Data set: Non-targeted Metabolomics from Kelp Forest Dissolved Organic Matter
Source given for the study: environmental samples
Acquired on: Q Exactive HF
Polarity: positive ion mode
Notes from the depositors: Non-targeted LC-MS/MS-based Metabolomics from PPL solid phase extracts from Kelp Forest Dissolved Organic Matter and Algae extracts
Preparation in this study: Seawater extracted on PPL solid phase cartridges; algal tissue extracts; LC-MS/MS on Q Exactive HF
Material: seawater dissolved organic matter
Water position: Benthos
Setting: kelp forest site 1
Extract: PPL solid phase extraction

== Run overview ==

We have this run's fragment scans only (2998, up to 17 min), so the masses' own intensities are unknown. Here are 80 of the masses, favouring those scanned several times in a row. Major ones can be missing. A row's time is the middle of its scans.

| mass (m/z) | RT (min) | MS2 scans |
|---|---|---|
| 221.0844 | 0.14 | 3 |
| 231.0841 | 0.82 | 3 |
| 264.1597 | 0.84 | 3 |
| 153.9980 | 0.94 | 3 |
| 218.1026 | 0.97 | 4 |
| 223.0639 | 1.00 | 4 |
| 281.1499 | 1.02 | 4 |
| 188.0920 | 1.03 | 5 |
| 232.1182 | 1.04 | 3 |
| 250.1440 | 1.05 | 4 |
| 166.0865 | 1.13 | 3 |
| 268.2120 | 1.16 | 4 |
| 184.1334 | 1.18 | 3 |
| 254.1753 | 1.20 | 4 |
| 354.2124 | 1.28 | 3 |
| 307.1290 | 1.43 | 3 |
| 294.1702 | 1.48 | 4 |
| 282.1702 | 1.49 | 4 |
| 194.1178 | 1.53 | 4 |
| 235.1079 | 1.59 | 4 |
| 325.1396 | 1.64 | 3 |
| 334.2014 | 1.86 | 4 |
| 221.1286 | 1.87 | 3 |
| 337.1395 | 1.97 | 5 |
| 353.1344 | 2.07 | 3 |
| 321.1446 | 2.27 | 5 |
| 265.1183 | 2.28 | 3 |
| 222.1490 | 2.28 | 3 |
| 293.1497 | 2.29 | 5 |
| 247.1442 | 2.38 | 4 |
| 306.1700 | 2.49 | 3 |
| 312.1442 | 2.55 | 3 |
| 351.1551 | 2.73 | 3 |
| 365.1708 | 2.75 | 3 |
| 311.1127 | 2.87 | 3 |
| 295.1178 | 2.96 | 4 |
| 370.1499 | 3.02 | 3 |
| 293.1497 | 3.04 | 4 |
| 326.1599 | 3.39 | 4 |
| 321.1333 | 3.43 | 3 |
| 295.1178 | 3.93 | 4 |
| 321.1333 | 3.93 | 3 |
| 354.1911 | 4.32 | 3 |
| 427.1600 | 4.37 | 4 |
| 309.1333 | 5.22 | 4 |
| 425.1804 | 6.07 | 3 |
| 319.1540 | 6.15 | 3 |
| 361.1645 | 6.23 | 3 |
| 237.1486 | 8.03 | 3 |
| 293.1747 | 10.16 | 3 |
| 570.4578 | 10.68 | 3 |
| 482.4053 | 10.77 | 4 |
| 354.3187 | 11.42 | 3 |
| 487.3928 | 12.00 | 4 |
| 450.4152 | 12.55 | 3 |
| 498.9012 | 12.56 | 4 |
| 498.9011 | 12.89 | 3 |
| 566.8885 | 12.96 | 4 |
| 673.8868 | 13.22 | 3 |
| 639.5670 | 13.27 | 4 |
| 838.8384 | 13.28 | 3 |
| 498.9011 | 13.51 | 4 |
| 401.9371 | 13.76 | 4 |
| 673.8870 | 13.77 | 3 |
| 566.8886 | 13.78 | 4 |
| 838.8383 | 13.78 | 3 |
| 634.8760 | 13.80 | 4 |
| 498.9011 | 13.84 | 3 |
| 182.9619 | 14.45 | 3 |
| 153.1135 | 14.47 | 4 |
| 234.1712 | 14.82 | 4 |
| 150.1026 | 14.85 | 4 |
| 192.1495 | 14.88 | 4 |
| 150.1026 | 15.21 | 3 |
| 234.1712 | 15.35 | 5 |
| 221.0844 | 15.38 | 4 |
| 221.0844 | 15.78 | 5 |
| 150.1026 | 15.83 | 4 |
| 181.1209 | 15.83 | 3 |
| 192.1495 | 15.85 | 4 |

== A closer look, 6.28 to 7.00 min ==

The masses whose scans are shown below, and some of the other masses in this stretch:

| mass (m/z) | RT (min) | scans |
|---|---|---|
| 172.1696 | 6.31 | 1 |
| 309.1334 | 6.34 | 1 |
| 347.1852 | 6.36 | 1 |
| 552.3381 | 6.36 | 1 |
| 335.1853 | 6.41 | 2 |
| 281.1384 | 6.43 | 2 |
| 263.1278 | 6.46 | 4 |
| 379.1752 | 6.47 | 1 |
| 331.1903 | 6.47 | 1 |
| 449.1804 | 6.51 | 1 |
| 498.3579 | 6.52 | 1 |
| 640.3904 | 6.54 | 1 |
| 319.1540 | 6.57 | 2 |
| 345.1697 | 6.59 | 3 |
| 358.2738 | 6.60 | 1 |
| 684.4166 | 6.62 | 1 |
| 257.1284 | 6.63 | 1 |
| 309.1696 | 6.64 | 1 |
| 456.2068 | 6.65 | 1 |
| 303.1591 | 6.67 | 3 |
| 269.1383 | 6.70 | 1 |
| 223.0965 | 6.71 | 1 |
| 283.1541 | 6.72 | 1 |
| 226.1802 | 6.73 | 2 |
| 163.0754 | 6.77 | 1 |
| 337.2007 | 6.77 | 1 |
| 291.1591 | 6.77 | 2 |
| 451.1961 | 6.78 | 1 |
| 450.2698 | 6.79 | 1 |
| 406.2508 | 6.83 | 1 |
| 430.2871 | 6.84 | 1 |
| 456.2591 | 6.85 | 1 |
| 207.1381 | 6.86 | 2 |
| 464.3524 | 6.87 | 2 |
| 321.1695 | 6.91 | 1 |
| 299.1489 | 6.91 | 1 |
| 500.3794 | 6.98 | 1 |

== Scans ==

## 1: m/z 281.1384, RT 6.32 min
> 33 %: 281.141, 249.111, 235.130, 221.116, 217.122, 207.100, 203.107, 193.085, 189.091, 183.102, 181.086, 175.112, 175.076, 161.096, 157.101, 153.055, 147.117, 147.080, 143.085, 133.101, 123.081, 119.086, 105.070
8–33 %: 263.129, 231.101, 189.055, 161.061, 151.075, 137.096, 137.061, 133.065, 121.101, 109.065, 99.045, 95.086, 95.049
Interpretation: Composition C15H21O5+; not identified further.
Peak assignments:
  281.141 = precursor
  263.129 = C15H19O4+
  231.101 = C14H15O3+
  217.122 = C14H17O2+
  203.107 = C13H15O2+
  189.091 = C12H13O2+
  183.102 = C10H15O3+
  181.086 = C10H13O3+
  175.112 = C12H15O+
  175.076 = C11H11O2+
  161.096 = C11H13O+
  161.061 = C10H9O2+
  157.101 = C12H13+
  153.055 = C8H9O3+
  151.075 = C9H11O2+
  147.117 = C11H15+
  147.080 = C10H11O+
  143.085 = C11H11+
  137.096 = C9H13O+
  137.061 = C8H9O2+
  133.101 = C10H13+
  133.065 = C9H9O+
  123.081 = C8H11O+
  121.101 = C9H13+
  119.086 = C9H11+
  109.065 = C7H9O+
  105.070 = C8H9+
  99.045 = C5H7O2+
  95.086 = C7H11+
  95.049 = C6H7O+

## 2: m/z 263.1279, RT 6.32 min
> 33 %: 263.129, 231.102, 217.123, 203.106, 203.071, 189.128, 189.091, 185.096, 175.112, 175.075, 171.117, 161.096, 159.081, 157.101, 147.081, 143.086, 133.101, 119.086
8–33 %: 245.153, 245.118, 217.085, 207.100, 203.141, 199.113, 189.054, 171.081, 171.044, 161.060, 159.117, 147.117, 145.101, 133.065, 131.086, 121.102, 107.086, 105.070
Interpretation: Composition C15H19O4+; not identified further.
Peak assignments:
  263.129 = precursor
  245.118 = C15H17O3+
  231.102 = C14H15O3+
  217.123 = C14H17O2+
  217.085 = C13H13O3+
  203.071 = C12H11O3+
  199.113 = C14H15O+
  189.128 = C13H17O+
  189.091 = C12H13O2+
  189.054 = C11H9O3+
  185.096 = C13H13O+
  175.112 = C12H15O+
  175.075 = C11H11O2+
  171.117 = C13H15+
  171.081 = C12H11O+
  161.096 = C11H13O+
  161.060 = C10H9O2+
  159.117 = C12H15+
  159.081 = C11H11O+
  157.101 = C12H13+
  147.117 = C11H15+
  147.081 = C10H11O+
  145.101 = C11H13+
  143.086 = C11H11+
  133.101 = C10H13+
  133.065 = C9H9O+
  131.086 = C10H11+
  121.102 = C9H13+
  119.086 = C9H11+
  107.086 = C8H11+
  105.070 = C8H9+

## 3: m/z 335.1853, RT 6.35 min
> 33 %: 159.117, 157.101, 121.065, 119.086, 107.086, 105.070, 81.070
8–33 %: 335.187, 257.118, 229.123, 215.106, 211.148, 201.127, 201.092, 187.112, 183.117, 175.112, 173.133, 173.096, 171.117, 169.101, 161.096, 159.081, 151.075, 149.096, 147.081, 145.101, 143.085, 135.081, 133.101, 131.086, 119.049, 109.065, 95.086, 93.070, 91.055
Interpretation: Composition C19H27O5+; not identified further.
Peak assignments:
  335.187 = precursor
  257.118 = C16H17O3+
  229.123 = C15H17O2+
  215.106 = C14H15O2+
  211.148 = C16H19+
  201.127 = C14H17O+
  201.092 = C13H13O2+
  187.112 = C13H15O+
  183.117 = C14H15+
  175.112 = C12H15O+
  173.133 = C13H17+
  173.096 = C12H13O+
  171.117 = C13H15+
  169.101 = C13H13+
  161.096 = C11H13O+
  159.117 = C12H15+
  159.081 = C11H11O+
  157.101 = C12H13+
  151.075 = C9H11O2+
  149.096 = C10H13O+
  147.081 = C10H11O+
  145.101 = C11H13+
  143.085 = C11H11+
  135.081 = C9H11O+
  133.101 = C10H13+
  131.086 = C10H11+
  121.065 = C8H9O+
  119.086 = C9H11+
  119.049 = C8H7O+
  109.065 = C7H9O+
  107.086 = C8H11+
  105.070 = C8H9+
  95.086 = C7H11+
  93.070 = C7H9+
  91.055 = C7H7+
  81.070 = C6H9+

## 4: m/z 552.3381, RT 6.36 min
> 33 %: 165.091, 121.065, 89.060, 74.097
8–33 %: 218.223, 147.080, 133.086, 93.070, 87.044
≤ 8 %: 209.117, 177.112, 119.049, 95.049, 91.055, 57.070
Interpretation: Composition C26H50NO11+; not identified further. Class: Phenol ethers.
Peak assignments:
  209.117 = C12H17O3+
  177.112 = C8H17O4+
  165.091 = C10H13O2+
  147.080 = C10H11O+
  133.086 = C6H13O3+
  121.065 = C8H9O+
  119.049 = C8H7O+
  95.049 = C6H7O+
  93.070 = C7H9+
  91.055 = C7H7+
  89.060 = C4H9O2+
  87.044 = C4H7O2+
  57.070 = C4H9+

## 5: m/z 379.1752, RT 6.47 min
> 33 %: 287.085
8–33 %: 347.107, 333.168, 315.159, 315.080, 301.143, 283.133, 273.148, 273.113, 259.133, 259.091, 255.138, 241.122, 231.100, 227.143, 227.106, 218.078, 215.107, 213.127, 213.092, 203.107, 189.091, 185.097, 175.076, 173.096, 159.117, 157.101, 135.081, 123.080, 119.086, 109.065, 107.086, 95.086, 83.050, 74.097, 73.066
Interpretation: Ion C20H27O7+, likely [M+H]+ of C20H26O7; structure open. This scan alone may not settle the call.
Peak assignments:
  301.143 = C18H21O4+
  273.148 = C17H21O3+
  273.113 = C16H17O4+
  259.133 = C16H19O3+
  255.138 = C17H19O2+
  227.143 = C16H19O+
  215.107 = C14H15O2+
  213.127 = C15H17O+
  213.092 = C14H13O2+
  203.107 = C13H15O2+
  189.091 = C12H13O2+
  185.097 = C13H13O+
  175.076 = C11H11O2+
  173.096 = C12H13O+
  159.117 = C12H15+
  157.101 = C12H13+
  135.081 = C9H11O+
  123.080 = C8H11O+
  119.086 = C9H11+
  109.065 = C7H9O+
  107.086 = C8H11+
  95.086 = C7H11+
  83.050 = C5H7O+
  73.066 = C4H9O+

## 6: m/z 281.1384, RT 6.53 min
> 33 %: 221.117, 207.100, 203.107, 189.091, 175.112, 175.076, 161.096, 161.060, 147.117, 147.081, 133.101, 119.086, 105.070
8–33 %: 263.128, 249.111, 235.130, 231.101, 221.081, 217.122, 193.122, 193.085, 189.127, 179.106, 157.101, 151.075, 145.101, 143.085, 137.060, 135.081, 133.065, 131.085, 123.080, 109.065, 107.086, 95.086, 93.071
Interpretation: Ion C15H21O5+, likely [M+H]+ of C15H20O5; structure open.
Peak assignments:
  263.128 = C15H19O4+
  221.081 = C12H13O4+
  217.122 = C14H17O2+
  203.107 = C13H15O2+
  193.122 = C12H17O2+
  189.091 = C12H13O2+
  179.106 = C11H15O2+
  175.112 = C12H15O+
  175.076 = C11H11O2+
  161.096 = C11H13O+
  161.060 = C10H9O2+
  157.101 = C12H13+
  151.075 = C9H11O2+
  147.117 = C11H15+
  147.081 = C10H11O+
  145.101 = C11H13+
  143.085 = C11H11+
  137.060 = C8H9O2+
  135.081 = C9H11O+
  133.101 = C10H13+
  133.065 = C9H9O+
  131.085 = C10H11+
  123.080 = C8H11O+
  119.086 = C9H11+
  109.065 = C7H9O+
  107.086 = C8H11+
  105.070 = C8H9+
  95.086 = C7H11+
  93.071 = C7H9+

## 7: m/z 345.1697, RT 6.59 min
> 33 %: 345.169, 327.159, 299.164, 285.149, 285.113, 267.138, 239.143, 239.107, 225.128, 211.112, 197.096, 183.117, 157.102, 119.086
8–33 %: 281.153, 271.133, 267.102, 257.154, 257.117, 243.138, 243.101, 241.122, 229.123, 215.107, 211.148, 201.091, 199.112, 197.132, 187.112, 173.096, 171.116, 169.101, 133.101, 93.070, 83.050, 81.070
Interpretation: Composition C20H25O5+; not identified further.
Peak assignments:
  345.169 = precursor
  285.149 = C18H21O3+
  285.113 = C17H17O4+
  271.133 = C17H19O3+
  267.102 = C17H15O3+
  257.154 = C17H21O2+
  257.117 = C16H17O3+
  243.138 = C16H19O2+
  241.122 = C16H17O2+
  239.143 = C17H19O+
  239.107 = C16H15O2+
  229.123 = C15H17O2+
  225.128 = C16H17O+
  215.107 = C14H15O2+
  211.148 = C16H19+
  211.112 = C15H15O+
  201.091 = C13H13O2+
  199.112 = C14H15O+
  197.132 = C15H17+
  197.096 = C14H13O+
  187.112 = C13H15O+
  183.117 = C14H15+
  173.096 = C12H13O+
  171.116 = C13H15+
  169.101 = C13H13+
  157.102 = C12H13+
  133.101 = C10H13+
  119.086 = C9H11+
  93.070 = C7H9+
  83.050 = C5H7O+
  81.070 = C6H9+

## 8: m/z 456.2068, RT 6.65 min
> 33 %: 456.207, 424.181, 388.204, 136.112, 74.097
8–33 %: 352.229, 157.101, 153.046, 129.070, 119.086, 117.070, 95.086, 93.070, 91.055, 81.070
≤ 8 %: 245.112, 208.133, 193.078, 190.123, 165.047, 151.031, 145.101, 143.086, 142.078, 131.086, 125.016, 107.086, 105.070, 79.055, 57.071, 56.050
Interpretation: Ion formula probably C24H36Cl2NO3+.
Peak assignments:
  456.207 = precursor
  424.181 = C23H32Cl2NO2+
  388.204 = C23H31ClNO2+
  208.133 = C12H18NO2+
  193.078 = C12H14Cl+
  190.123 = C12H16NO+
  165.047 = C10H10Cl+
  157.101 = C12H13+
  153.046 = C9H10Cl+
  151.031 = C9H8Cl+
  145.101 = C11H13+
  143.086 = C11H11+
  136.112 = C9H14N+
  131.086 = C10H11+
  129.070 = C10H9+
  125.016 = C7H6Cl+
  119.086 = C9H11+
  117.070 = C9H9+
  107.086 = C8H11+
  105.070 = C8H9+
  95.086 = C7H11+
  93.070 = C7H9+
  91.055 = C7H7+
  81.070 = C6H9+
  79.055 = C6H7+
  74.097 = C4H12N+
  57.071 = C4H9+
  56.050 = C3H6N+

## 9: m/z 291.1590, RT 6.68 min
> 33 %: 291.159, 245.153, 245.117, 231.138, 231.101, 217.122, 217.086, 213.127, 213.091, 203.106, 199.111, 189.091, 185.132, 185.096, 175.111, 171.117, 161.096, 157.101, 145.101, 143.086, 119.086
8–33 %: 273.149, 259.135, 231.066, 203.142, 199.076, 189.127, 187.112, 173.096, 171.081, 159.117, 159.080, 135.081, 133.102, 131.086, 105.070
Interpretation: Composition C17H23O4+; not identified further.
Peak assignments:
  291.159 = precursor
  273.149 = C17H21O3+
  245.153 = C16H21O2+
  245.117 = C15H17O3+
  231.138 = C15H19O2+
  217.122 = C14H17O2+
  217.086 = C13H13O3+
  213.127 = C15H17O+
  213.091 = C14H13O2+
  203.106 = C13H15O2+
  189.127 = C13H17O+
  189.091 = C12H13O2+
  187.112 = C13H15O+
  185.132 = C14H17+
  185.096 = C13H13O+
  173.096 = C12H13O+
  171.117 = C13H15+
  171.081 = C12H11O+
  161.096 = C11H13O+
  159.117 = C12H15+
  159.080 = C11H11O+
  157.101 = C12H13+
  145.101 = C11H13+
  143.086 = C11H11+
  135.081 = C9H11O+
  133.102 = C10H13+
  131.086 = C10H11+
  119.086 = C9H11+
  105.070 = C8H9+

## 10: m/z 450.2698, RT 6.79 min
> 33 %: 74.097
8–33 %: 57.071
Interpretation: Ion formula probably C21H40NO9+. The call may need more than this one scan.
Peak assignments:
  57.071 = C4H9+

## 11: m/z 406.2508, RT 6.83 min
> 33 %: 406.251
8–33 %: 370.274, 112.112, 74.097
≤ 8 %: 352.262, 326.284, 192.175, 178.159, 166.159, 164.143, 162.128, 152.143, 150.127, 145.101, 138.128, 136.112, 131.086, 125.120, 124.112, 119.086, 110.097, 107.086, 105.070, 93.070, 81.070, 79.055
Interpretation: Precursor loses HCl to 370.274, HPO3 to 326.284. By mass alone: 164.143 C11H18N+, 162.128 C11H16N+, 145.101 C11H13+, 138.128 C9H16N+, 131.086 C10H11+, 124.112 C8H14N+, 112.112 C7H14N+, 110.097 C7H12N+, 107.086 C8H11+, 105.070 C8H9+, 93.070 C7H9+, 81.070 C6H9+, 74.097 C4H12N+. Formula candidates: C24H37ClNO2+ 0.27. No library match.

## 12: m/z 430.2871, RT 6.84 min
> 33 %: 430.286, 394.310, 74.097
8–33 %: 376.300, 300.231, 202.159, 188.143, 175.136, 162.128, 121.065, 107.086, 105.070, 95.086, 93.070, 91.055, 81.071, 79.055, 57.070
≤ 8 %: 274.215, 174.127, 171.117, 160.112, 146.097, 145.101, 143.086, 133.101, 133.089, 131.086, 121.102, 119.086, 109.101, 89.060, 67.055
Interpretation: Precursor loses HCl to 394.310. By mass alone: 162.128 C11H16N+, 145.101 C11H13+, 143.086 C11H11+, 133.101 C10H13+, 131.086 C10H11+, 121.065 C8H9O+, 119.086 C9H11+, 109.101 C8H13+, 107.086 C8H11+, 105.070 C8H9+, 95.086 C7H11+, 93.070 C7H9+, 91.055 C7H7+, 89.060 C4H9O2+, 81.071 C6H9+, 79.055 C6H7+, 74.097 C4H12N+, 67.055 C5H7+, 57.070 C4H9+. Formula candidates: C27H41ClNO+ 0.26. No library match.

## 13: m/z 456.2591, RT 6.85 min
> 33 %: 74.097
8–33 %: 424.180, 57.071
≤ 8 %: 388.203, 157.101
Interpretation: Formula candidates: C23H38NO8+ 0.50. Assuming C23H38NO8+: assigned product ions: 157.101 C12H13+, 57.071 C4H9+. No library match.

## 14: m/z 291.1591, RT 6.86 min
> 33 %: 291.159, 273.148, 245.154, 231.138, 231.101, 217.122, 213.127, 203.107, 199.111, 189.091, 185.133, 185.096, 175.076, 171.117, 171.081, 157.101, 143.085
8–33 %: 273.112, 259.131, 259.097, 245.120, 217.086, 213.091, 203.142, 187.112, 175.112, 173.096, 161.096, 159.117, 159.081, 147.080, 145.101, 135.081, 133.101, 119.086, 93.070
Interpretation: Composition C17H23O4+; not identified further.
Peak assignments:
  291.159 = precursor
  273.148 = C17H21O3+
  245.154 = C16H21O2+
  231.138 = C15H19O2+
  217.122 = C14H17O2+
  217.086 = C13H13O3+
  213.127 = C15H17O+
  213.091 = C14H13O2+
  203.107 = C13H15O2+
  199.111 = C14H15O+
  189.091 = C12H13O2+
  187.112 = C13H15O+
  185.133 = C14H17+
  185.096 = C13H13O+
  175.112 = C12H15O+
  175.076 = C11H11O2+
  173.096 = C12H13O+
  171.117 = C13H15+
  171.081 = C12H11O+
  161.096 = C11H13O+
  159.117 = C12H15+
  159.081 = C11H11O+
  157.101 = C12H13+
  147.080 = C10H11O+
  145.101 = C11H13+
  143.085 = C11H11+
  135.081 = C9H11O+
  133.101 = C10H13+
  119.086 = C9H11+
  93.070 = C7H9+

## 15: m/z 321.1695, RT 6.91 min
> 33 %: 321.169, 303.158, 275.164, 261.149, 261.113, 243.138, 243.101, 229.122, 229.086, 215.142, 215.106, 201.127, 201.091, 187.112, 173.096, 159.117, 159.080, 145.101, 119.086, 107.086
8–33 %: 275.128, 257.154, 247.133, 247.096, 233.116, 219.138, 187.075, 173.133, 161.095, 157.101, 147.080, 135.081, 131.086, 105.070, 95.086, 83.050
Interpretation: Ion C18H25O5+, likely [M+H]+ of C18H24O5; structure open.
Peak assignments:
  321.169 = precursor
  275.164 = C17H23O3+
  275.128 = C16H19O4+
  261.149 = C16H21O3+
  261.113 = C15H17O4+
  257.154 = C17H21O2+
  247.133 = C15H19O3+
  243.138 = C16H19O2+
  243.101 = C15H15O3+
  229.122 = C15H17O2+
  219.138 = C14H19O2+
  201.127 = C14H17O+
  201.091 = C13H13O2+
  187.112 = C13H15O+
  187.075 = C12H11O2+
  173.133 = C13H17+
  173.096 = C12H13O+
  159.117 = C12H15+
  159.080 = C11H11O+
  157.101 = C12H13+
  147.080 = C10H11O+
  145.101 = C11H13+
  135.081 = C9H11O+
  131.086 = C10H11+
  119.086 = C9H11+
  107.086 = C8H11+
  105.070 = C8H9+
  95.086 = C7H11+
  83.050 = C5H7O+

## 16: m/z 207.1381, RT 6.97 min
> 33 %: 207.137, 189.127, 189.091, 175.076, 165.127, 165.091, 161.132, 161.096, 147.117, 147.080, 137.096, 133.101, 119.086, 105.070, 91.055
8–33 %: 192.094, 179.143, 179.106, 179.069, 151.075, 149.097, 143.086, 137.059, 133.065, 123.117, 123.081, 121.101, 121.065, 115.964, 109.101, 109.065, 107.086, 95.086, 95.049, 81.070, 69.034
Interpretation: Precursor loses C3H6 to 165.091, CH2O2 to 161.132, C2H6O to 161.096, C2H4O2 to 147.117. Formula candidates: C13H19O2+ 0.91. Assuming C13H19O2+: fragments: 189.127 C13H17O+, 179.143 C12H19O+, 165.127 C11H17O+, 165.091 C10H13O2+, 161.132 C12H17+, 161.096 C11H13O+, 151.075 C9H11O2+, 149.097 C10H13O+, 147.117 C11H15+, 147.080 C10H11O+, 143.086 C11H11+, 137.096 C9H13O+, 137.059 C8H9O2+, 133.101 C10H13+, 133.065 C9H9O+, 123.117 C9H15+, 123.081 C8H11O+, 121.101 C9H13+, 121.065 C8H9O+, 119.086 C9H11+, 109.101 C8H13+, 109.065 C7H9O+, 107.086 C8H11+, 105.070 C8H9+, 95.086 C7H11+, 95.049 C6H7O+, 91.055 C7H7+, 81.070 C6H9+, 69.034 C4H5O+. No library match.

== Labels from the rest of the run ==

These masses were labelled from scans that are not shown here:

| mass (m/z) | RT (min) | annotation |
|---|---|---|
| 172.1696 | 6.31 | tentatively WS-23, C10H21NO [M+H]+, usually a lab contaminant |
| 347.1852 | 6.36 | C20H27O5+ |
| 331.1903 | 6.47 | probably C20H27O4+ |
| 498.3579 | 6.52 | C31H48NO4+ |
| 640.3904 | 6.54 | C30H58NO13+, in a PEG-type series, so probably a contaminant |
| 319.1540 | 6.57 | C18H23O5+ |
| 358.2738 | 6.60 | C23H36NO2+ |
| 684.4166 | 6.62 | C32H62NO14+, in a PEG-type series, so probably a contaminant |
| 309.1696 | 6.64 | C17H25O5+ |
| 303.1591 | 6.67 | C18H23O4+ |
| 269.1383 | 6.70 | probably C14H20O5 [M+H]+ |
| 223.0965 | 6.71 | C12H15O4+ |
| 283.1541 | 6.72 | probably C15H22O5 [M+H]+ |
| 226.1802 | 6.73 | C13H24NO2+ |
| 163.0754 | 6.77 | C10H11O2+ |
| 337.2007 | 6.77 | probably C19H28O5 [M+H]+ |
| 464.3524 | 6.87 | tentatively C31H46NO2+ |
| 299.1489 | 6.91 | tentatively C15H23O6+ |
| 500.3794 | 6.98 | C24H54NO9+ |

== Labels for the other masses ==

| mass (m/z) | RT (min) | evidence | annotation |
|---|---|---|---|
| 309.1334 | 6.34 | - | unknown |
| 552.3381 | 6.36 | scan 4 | C26H50NO11+, in a PEG-type series, so probably a contaminant |
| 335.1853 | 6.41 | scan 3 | C19H27O5+ |
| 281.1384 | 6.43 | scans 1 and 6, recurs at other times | probably C15H20O5 [M+H]+ (perhaps background, or a peak's tail) |
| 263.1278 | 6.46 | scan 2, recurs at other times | C15H19O4+ (perhaps background, or a peak's tail) |
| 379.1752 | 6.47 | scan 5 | probably C20H26O7 [M+H]+ |
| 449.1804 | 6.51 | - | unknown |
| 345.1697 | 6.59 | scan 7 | C20H25O5+ |
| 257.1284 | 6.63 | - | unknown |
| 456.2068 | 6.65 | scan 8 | tentatively C24H36Cl2NO3+ |
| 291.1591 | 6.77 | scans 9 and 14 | C17H23O4+ |
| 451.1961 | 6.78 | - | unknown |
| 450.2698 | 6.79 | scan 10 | tentatively C21H40NO9+ |
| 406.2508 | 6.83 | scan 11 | unknown |
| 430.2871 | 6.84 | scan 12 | unknown |
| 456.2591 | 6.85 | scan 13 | unknown |
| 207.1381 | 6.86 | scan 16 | unknown |
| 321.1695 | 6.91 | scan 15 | probably C18H24O5 [M+H]+ |